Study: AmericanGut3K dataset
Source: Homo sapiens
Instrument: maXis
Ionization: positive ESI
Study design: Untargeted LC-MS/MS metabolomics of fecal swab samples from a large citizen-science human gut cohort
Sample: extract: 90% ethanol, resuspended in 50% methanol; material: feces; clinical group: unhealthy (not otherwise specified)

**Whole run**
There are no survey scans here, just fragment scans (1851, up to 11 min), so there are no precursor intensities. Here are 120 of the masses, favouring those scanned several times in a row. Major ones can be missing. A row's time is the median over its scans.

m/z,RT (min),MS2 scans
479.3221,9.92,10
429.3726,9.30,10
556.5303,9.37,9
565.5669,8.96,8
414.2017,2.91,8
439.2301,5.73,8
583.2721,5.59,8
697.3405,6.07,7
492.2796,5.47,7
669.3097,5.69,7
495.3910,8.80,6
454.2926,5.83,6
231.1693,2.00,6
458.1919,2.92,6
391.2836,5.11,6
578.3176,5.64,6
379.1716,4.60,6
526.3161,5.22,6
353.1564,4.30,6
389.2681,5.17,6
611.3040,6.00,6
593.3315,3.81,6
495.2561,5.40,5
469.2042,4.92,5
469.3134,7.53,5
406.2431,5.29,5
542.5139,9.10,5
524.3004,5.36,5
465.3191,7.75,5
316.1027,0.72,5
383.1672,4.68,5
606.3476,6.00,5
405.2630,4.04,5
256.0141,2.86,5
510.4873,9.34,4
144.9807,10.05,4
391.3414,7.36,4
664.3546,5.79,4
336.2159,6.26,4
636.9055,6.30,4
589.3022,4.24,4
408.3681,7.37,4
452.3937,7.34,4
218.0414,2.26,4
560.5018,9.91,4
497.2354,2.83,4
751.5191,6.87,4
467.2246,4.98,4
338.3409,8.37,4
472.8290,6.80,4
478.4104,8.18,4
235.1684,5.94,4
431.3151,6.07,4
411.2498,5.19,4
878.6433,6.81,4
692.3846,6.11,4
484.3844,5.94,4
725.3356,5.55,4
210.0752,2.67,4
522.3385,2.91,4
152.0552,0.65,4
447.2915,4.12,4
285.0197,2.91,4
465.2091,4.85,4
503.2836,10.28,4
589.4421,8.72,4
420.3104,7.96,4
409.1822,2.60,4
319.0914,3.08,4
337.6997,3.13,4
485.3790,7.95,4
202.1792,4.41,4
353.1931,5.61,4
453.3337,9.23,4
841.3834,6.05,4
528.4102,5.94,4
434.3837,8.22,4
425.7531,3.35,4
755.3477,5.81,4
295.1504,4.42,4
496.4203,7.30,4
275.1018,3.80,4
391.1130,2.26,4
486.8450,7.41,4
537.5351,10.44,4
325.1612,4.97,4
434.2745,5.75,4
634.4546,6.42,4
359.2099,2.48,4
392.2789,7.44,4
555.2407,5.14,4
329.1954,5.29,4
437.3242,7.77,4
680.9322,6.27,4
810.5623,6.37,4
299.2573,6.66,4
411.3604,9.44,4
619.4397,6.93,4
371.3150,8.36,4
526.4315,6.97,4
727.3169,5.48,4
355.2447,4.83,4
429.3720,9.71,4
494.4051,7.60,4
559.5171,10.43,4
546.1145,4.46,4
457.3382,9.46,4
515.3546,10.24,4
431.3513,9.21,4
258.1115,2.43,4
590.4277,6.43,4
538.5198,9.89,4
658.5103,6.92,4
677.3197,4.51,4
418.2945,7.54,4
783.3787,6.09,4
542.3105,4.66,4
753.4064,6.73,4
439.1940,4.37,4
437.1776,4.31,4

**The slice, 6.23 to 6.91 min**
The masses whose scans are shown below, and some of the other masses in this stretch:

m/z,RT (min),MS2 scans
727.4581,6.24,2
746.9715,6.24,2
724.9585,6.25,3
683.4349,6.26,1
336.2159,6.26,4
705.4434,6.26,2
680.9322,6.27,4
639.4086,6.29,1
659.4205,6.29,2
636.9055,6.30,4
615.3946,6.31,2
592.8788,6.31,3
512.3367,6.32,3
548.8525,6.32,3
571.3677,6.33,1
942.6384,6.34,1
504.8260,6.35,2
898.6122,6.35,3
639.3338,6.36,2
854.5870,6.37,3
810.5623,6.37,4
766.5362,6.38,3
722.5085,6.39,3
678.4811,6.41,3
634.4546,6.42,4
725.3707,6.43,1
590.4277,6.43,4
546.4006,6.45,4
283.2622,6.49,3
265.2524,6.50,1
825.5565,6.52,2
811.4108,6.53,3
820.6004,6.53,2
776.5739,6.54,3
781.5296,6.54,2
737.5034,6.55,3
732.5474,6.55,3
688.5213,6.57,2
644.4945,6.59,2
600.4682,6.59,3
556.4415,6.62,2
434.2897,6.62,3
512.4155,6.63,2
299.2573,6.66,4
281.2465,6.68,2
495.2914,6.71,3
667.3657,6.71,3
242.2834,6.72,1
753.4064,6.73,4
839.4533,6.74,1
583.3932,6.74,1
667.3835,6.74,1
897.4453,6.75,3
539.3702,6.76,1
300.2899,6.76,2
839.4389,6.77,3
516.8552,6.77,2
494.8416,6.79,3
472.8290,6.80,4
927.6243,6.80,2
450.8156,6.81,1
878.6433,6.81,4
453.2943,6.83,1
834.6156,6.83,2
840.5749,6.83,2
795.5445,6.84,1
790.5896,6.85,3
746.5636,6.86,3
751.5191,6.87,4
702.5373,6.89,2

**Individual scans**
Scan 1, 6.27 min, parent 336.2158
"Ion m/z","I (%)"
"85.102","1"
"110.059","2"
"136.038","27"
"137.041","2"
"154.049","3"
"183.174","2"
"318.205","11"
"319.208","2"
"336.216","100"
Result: [M+H]+ of C19H29NO4; a weak lead is 5-(dodecanoylamino)-2-hydroxybenzoic acid, CCCCCCCCCCCC(=O)Nc1ccc(O)c(C(=O)O)c1 or something close to it. Class: Benzene and substituted derivatives.

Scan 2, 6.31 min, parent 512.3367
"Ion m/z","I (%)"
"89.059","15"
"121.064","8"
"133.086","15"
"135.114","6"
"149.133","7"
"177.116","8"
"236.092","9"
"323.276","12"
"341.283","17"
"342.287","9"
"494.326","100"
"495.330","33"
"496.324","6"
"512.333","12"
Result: C31H46NO5+; most likely C31H45NO5 as [M+H]+. No structure assigned. Class: Steroids and steroid derivatives.
Candidates for C31H45NO5 [M+H]+, with the chance of each: CC(CCC(=O)Nc1ccc(O)c(C(=O)O)c1)C1CCC2C3CCC4CC(O)CCC4(C)C3CCC12C (in silico), p=0.15; CC(CCC(=O)Nc1ccc(O)c(C(=O)O)c1)C1CCC2C3C(O)CC4CCCCC4(C)C3CCC12C, p=0.03; other, p=0.82

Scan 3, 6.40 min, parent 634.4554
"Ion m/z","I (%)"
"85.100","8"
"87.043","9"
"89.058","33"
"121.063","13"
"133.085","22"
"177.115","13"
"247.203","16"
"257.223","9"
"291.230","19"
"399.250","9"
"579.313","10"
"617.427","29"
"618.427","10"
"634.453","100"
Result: Nonoxynol-9, CCCCCCCCCc1ccc(OCCOCCOCCOCCOCCOCCOCCOCCOCCO)cc1 or a close isomer (C33H60O10, [M+NH4]+).
Candidates for C33H60O10 [M+NH4]+, with the chance of each: Nonoxynol-9, CCCCCCCCCc1ccc(OCCOCCOCCOCCOCCOCCOCCOCCOCCO)cc1, p=0.42; CCCCCCC(C)(C)c1ccc(OCCOCCOCCOCCOCCOCCOCCOCCOCCO)cc1, p=0.08; CCC(C)CC(C)(CC)c1ccc(OCCOCCOCCOCCOCCOCCOCCOCCOCCO)cc1, p=0.04; other, p=0.46

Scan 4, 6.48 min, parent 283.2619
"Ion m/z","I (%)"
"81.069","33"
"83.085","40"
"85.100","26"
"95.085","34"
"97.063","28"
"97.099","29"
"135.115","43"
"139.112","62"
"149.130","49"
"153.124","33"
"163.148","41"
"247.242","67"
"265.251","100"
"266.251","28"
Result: Assigned ions: 265.251 C18H33O+, 247.242 C18H31+, 139.112 C9H15O+, 135.115 C10H15+. Composition C18H35O2+; not identified further.

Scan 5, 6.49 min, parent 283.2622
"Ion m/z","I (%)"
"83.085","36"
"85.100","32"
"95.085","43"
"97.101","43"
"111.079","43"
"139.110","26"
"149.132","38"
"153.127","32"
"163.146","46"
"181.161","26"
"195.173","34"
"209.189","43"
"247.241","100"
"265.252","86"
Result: Composition C18H35O2+; not identified further.

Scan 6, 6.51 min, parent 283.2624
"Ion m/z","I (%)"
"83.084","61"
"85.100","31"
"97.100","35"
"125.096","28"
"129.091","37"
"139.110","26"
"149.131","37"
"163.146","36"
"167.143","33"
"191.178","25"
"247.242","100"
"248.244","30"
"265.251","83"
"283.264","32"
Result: Fragments: 265.251 C18H33O+, 247.242 C18H31+, 83.084 C6H11+. Composition C18H35O2+; not identified further.

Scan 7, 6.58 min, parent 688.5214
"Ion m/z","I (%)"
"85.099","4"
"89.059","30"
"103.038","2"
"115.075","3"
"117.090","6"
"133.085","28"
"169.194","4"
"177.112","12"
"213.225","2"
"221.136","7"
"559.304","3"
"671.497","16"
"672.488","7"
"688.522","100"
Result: Composition C34H74NO12+; not identified further. Class: Organooxygen compounds.

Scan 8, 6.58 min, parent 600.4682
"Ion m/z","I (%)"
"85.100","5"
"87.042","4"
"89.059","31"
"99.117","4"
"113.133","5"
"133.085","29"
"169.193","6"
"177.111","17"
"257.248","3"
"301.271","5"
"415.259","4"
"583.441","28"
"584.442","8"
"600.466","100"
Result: Neutral losses: H3N (ammonia) to 583.441. Formula C30H62O10, ion [M+NH4]+. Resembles Polidocanol (CCCCCCCCCCCCOCCOCCOCCOCCOCCOCCOCCOCCOCCO) but not peak for peak; possibly an isomer. Chain isomers are possible. (Organic oxygen compounds > Organooxygen compounds)

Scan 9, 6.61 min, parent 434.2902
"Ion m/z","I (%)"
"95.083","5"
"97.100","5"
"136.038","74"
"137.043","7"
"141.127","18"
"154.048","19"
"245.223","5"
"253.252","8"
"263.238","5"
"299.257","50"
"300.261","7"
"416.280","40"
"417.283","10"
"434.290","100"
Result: C25H40NO5+; most likely C25H39NO5 as [M+H]+. No structure assigned. Class: Benzene and substituted derivatives.

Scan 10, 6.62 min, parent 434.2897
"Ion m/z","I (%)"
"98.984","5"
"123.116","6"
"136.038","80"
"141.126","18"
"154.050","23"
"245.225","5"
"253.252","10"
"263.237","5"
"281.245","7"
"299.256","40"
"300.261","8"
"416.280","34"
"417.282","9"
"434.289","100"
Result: Composition C25H40NO5+; not identified further. Class: Benzene and substituted derivatives.

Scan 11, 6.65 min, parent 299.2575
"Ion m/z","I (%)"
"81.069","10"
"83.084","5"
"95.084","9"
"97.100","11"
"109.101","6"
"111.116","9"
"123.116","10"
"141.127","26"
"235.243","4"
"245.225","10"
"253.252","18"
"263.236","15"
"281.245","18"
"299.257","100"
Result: Composition C18H35O3+; not identified further.

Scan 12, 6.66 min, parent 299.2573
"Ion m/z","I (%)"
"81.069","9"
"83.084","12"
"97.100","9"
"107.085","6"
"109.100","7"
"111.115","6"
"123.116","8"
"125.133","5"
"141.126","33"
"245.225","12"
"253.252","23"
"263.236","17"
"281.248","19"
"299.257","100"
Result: Composition C18H35O3+; not identified further.

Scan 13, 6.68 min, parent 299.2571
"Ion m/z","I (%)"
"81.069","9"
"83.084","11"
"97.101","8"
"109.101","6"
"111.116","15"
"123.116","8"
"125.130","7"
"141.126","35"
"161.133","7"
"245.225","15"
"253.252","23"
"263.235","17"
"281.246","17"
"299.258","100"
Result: Composition C18H35O3+; not identified further.

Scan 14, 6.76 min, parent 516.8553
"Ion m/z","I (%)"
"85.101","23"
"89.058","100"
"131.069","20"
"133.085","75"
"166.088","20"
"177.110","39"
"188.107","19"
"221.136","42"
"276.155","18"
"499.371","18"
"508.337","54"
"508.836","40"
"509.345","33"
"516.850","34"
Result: By mass alone: 85.101 C6H13+.

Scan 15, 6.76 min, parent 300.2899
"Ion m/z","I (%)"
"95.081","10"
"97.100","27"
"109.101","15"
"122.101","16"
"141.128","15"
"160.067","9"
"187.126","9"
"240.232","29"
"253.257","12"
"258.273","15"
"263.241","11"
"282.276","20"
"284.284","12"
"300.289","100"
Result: Composition C18H38NO2+; not identified further.

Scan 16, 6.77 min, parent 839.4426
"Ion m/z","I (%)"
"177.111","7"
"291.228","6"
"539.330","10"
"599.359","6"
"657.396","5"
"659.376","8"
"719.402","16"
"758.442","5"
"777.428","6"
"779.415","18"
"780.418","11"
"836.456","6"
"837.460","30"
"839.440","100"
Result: Tentative composition C41H68NaO16+. This scan alone may not settle the call.

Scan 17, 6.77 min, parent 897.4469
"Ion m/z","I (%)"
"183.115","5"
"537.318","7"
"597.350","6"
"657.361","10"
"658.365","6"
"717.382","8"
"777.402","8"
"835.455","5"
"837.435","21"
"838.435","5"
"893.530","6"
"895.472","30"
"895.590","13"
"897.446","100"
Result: Tentative composition C43H70NaO18+. This scan alone may not settle the call.

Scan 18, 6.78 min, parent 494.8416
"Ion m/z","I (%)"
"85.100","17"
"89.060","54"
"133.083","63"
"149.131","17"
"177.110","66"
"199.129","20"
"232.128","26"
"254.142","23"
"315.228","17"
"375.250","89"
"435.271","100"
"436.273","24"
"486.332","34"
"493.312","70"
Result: By mass alone: 89.060 C4H9O2+, 85.100 C6H13+. Possible markers: 89.060 (polyethylene glycol unit).

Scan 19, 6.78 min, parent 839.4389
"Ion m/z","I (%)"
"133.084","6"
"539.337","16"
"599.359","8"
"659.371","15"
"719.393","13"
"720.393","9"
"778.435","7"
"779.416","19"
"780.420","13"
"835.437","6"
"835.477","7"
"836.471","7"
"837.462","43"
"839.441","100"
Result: Tentative composition C41H68NaO16+. This scan alone may not settle the call.

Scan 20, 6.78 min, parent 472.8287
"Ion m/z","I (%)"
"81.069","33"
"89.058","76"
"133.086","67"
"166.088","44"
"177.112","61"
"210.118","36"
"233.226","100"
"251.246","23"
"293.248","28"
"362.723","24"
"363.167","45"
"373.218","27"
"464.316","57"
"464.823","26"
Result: By mass alone: 133.086 C6H13O3+, 89.058 C4H9O2+. Possible markers: 133.086 (polyethylene glycol unit), 89.058 (polyethylene glycol unit).

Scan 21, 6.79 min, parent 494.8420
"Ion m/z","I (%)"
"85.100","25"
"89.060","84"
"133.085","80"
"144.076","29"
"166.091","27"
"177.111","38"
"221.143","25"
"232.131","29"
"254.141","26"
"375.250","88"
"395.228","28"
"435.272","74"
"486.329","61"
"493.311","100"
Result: By mass alone: 144.076 C5H10N3O2+, 89.060 C4H9O2+, 85.100 C6H13+. Possible markers: 89.060 (polyethylene glycol unit).

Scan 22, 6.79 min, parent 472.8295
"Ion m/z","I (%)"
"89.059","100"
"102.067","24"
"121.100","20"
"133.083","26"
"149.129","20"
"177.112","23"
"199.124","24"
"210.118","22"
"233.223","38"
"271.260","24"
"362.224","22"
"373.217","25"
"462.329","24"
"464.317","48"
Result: By mass alone: 89.059 C4H9O2+. Possible markers: 89.059 (polyethylene glycol unit).

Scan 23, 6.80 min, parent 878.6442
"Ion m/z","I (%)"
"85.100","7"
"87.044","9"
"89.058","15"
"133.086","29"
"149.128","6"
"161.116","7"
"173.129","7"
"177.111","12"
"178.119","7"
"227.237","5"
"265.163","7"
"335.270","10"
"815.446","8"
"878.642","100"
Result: Tentative composition C43H92NO16+. This scan alone may not settle the call.
Candidates for C43H88O16 [M+NH4]+, with the chance of each: CCCCCCCCCCCCCOCCOCCOCCOCCOCCOCCOCCOCCOCCOCCOCCOCCOCCOCCOCCO, p=0.21; other, p=0.79

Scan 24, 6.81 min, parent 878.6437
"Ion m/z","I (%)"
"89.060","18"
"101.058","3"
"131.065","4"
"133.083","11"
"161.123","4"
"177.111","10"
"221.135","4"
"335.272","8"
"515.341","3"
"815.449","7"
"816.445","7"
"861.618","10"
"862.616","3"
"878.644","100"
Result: By mass alone: 89.060 C4H9O2+. Possible markers: 89.060 (polyethylene glycol unit).

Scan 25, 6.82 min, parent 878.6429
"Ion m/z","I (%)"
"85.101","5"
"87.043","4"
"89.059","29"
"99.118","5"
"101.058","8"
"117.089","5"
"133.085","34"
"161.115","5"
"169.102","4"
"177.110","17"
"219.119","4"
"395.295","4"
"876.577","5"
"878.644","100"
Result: By mass alone: 89.059 C4H9O2+, 87.043 C4H7O2+, 85.101 C6H13+. Possible markers: 89.059 (polyethylene glycol unit).

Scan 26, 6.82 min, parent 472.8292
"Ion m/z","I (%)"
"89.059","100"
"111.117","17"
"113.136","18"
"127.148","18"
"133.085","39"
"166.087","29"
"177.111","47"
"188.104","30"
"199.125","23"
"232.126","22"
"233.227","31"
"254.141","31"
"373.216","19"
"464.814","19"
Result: By mass alone: 127.148 C9H19+, 111.117 C8H15+, 89.059 C4H9O2+. Possible markers: 89.059 (polyethylene glycol unit).

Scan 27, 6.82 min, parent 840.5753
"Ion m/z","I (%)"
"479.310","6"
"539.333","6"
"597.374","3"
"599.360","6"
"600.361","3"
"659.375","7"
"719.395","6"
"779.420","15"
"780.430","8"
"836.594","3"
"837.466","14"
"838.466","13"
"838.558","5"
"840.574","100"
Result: Tentative composition C44H84NNaO10P+. Another ion of the same compound would help confirm this.

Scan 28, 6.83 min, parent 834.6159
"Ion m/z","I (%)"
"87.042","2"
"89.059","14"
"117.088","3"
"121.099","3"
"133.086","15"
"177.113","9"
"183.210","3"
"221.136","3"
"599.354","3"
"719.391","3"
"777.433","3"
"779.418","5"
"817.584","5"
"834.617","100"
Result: Precursor loses NH3 to 817.584. By mass alone: 133.086 C6H13O3+, 89.059 C4H9O2+. Possible markers: 133.086 (polyethylene glycol unit), 89.059 (polyethylene glycol unit).

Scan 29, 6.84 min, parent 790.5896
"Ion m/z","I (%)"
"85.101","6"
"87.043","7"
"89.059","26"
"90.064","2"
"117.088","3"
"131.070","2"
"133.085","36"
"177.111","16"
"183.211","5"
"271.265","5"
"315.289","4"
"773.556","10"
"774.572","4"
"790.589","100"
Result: C39H84NO14+; most likely C39H80O14 as [M+NH4]+. No structure assigned. Class: Organooxygen compounds.
Candidates for C39H80O14 [M+NH4]+, with the chance of each: CCCCCCCCCCCCCOCCOCCOCCOCCOCCOCCOCCOCCOCCOCCOCCOCCOCCO, p=0.37; CC(C)CCCCCCCCCCOCCOCCOCCOCCOCCOCCOCCOCCOCCOCCOCCOCCOCCO, p=0.06; other, p=0.57

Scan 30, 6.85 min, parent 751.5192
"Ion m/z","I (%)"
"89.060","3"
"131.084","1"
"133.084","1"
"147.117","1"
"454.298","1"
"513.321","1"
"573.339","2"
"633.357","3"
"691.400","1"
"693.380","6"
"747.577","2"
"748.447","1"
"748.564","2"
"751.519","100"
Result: Tentative composition C37H76NaO13+. Another ion of the same compound would help confirm this.

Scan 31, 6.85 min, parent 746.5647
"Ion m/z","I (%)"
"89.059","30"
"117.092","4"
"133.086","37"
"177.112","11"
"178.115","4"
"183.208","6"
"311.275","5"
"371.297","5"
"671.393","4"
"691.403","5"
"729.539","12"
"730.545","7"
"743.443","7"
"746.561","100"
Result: C37H80NO13+; most likely C37H76O13 as [M+NH4]+. No structure assigned.
Candidates for C37H76O13 [M+NH4]+, with the chance of each: CCCCCCCCCCCCCOCCOCCOCCOCCOCCOCCOCCOCCOCCOCCOCCOCCO, p=0.31; CC(C)CCCCCCCCCCOCCOCCOCCOCCOCCOCCOCCOCCOCCOCCOCCOCCO, p=0.07; other, p=0.62

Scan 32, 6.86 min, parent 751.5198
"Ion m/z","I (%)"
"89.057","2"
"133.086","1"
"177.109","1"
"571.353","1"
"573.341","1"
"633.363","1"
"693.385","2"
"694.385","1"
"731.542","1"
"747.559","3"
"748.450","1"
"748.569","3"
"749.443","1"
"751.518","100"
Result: Elutes with scan 31, and together they fit one molecule, C37H76O13, as [M+NH4]+ there and [M+Na]+ here. That would make the ion C37H76NaO13+.

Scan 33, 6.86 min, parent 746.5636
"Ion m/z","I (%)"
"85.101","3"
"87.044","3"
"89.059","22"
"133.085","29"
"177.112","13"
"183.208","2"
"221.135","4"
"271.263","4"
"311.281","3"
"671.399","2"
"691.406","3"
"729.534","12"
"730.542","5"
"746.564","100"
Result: C37H80NO13+; most likely C37H76O13 as [M+NH4]+. No structure assigned. Class: Organooxygen compounds.
Candidates for C37H76O13 [M+NH4]+, with the chance of each: CCCCCCCCCCCCCOCCOCCOCCOCCOCCOCCOCCOCCOCCOCCOCCOCCO, p=0.33; CC(C)CCCCCCCCCCOCCOCCOCCOCCOCCOCCOCCOCCOCCOCCOCCOCCO, p=0.06; other, p=0.61

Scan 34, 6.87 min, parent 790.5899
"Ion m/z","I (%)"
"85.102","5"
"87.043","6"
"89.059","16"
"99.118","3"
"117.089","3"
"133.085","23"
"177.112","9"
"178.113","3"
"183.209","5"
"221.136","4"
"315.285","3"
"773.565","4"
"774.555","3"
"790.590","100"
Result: Assigned ions: 183.209 C13H27+, 177.112 C8H17O4+, 133.085 C6H13O3+, 89.059 C4H9O2+, 87.043 C4H7O2+, 85.102 C6H13+. C39H84NO14+; most likely C39H80O14 as [M+NH4]+. No structure assigned.
Candidates for C39H80O14 [M+NH4]+, with the chance of each: CCCCCCCCCCCCCOCCOCCOCCOCCOCCOCCOCCOCCOCCOCCOCCOCCOCCO, p=0.20; other, p=0.80

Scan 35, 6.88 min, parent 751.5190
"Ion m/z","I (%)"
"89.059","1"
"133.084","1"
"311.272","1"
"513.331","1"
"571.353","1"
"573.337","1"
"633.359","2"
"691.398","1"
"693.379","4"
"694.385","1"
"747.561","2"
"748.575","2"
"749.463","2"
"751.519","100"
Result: Elutes with scan 31, and the two masses fit one molecule, C37H76O13, as [M+NH4]+ there and [M+Na]+ here. The ion is then C37H76NaO13+.

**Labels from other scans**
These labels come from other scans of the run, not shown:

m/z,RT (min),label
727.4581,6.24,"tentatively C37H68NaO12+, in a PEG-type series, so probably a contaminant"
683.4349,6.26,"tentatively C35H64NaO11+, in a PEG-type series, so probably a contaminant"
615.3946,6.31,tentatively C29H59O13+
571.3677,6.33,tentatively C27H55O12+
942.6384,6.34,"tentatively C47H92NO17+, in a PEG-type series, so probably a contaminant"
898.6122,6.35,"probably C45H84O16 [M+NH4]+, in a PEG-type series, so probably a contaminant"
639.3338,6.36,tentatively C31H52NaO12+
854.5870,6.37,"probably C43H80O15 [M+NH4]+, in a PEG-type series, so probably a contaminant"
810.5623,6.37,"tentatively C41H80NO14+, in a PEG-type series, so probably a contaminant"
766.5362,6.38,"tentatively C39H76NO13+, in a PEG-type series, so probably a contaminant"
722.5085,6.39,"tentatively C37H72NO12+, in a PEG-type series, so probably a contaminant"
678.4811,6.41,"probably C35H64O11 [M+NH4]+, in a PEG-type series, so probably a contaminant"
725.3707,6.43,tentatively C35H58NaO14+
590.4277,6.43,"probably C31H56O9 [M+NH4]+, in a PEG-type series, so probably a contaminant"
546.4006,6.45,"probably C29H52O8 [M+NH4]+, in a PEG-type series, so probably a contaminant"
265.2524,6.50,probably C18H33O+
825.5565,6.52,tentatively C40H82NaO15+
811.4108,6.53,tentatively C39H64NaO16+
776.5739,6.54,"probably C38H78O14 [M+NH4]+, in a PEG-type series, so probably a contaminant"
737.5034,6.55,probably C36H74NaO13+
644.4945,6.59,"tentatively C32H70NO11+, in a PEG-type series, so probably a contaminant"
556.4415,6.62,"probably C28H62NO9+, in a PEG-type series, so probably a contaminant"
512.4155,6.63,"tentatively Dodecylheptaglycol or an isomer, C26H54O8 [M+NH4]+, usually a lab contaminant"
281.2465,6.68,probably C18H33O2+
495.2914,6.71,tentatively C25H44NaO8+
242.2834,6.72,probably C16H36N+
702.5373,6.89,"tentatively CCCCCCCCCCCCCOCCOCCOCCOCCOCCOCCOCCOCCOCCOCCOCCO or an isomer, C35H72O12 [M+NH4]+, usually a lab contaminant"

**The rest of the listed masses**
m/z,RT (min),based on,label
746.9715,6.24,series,"probably a PEG-type polymer or detergent, in a series 44.026 Da apart in neutral mass"
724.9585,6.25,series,"probably a PEG-type polymer or detergent, in a series 44.026 Da apart in neutral mass"
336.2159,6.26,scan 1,"tentatively 5-(dodecanoylamino)-2-hydroxybenzoic acid or an isomer, C19H29NO4 [M+H]+"
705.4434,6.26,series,"probably a PEG-type polymer or detergent, in a series 44.026 Da apart in neutral mass"
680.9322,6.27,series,"probably a PEG-type polymer or detergent, in a series 44.026 Da apart in neutral mass"
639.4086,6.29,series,"probably a PEG-type polymer or detergent, in a series 44.026 Da apart in neutral mass"
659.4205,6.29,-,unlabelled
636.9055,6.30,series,"probably a PEG-type polymer or detergent, in a series 44.026 Da apart in neutral mass"
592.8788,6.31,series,"probably a PEG-type polymer or detergent, in a series 44.026 Da apart in neutral mass"
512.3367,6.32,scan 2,probably C31H45NO5 [M+H]+
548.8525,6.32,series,"probably a PEG-type polymer or detergent, in a series 44.026 Da apart in neutral mass"
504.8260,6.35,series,"probably a PEG-type polymer or detergent, in a series 44.026 Da apart in neutral mass"
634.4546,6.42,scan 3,"Nonoxynol-9 or an isomer, C33H60O10 [M+NH4]+, usually a lab contaminant"
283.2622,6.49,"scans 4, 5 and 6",C18H35O2+
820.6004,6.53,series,"probably a PEG-type polymer or detergent, in a series 44.026 Da apart in neutral mass"
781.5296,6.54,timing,"probably [M+Na]+ of the molecule that gives 776.5739 (C38H78O14), in a PEG-type series, so probably a contaminant"
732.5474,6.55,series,"probably a PEG-type polymer or detergent, in a series 44.026 Da apart in neutral mass"
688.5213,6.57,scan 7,"C34H74NO12+, in a PEG-type series, so probably a contaminant"
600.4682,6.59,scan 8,"tentatively Polidocanol or an isomer, C30H62O10 [M+NH4]+, usually a lab contaminant"
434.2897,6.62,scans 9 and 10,probably C25H39NO5 [M+H]+
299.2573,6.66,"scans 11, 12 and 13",C18H35O3+
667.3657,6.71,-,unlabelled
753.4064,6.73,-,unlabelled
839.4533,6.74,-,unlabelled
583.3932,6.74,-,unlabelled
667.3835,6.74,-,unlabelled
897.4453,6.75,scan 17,tentatively C43H70NaO18+
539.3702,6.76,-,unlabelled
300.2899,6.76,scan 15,probably C18H38NO2+
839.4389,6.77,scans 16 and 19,tentatively C41H68NaO16+
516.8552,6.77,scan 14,unlabelled
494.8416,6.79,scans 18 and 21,unlabelled
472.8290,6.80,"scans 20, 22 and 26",unlabelled
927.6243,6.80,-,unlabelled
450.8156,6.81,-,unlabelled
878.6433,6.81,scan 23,"tentatively C43H92NO16+, in a PEG-type series, so probably a contaminant"
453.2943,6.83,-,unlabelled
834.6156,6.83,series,"probably a PEG-type polymer or detergent, in a series 44.026 Da apart in neutral mass"
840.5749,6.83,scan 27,tentatively C44H84NNaO10P+
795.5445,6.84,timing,"probably [M+Na]+ of the molecule that gives 790.5896 (C39H80O14), in a PEG-type series, so probably a contaminant"
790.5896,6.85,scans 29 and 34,"probably C39H80O14 [M+NH4]+, in a PEG-type series, so probably a contaminant"
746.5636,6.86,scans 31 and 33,"probably C37H76O13 [M+NH4]+, in a PEG-type series, so probably a contaminant"
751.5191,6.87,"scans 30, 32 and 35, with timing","probably [M+Na]+ of the molecule that gives 746.5636 (C37H76O13), in a PEG-type series, so probably a contaminant"

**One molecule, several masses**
- At 6.54 min, 2 masses probably come from one molecule, C38H78O14, in a PEG-type series, so probably a contaminant: 776.5739 [M+NH4]+ and 781.5296 [M+Na]+.
- At 6.85 min, 2 masses probably come from one molecule, C39H80O14, in a PEG-type series, so probably a contaminant: 790.5896 [M+NH4]+ and 795.5445 [M+Na]+.
- At 6.86 min, 2 masses probably come from one molecule, C37H76O13, in a PEG-type series, so probably a contaminant: 746.5636 [M+NH4]+ and 751.5191 [M+Na]+.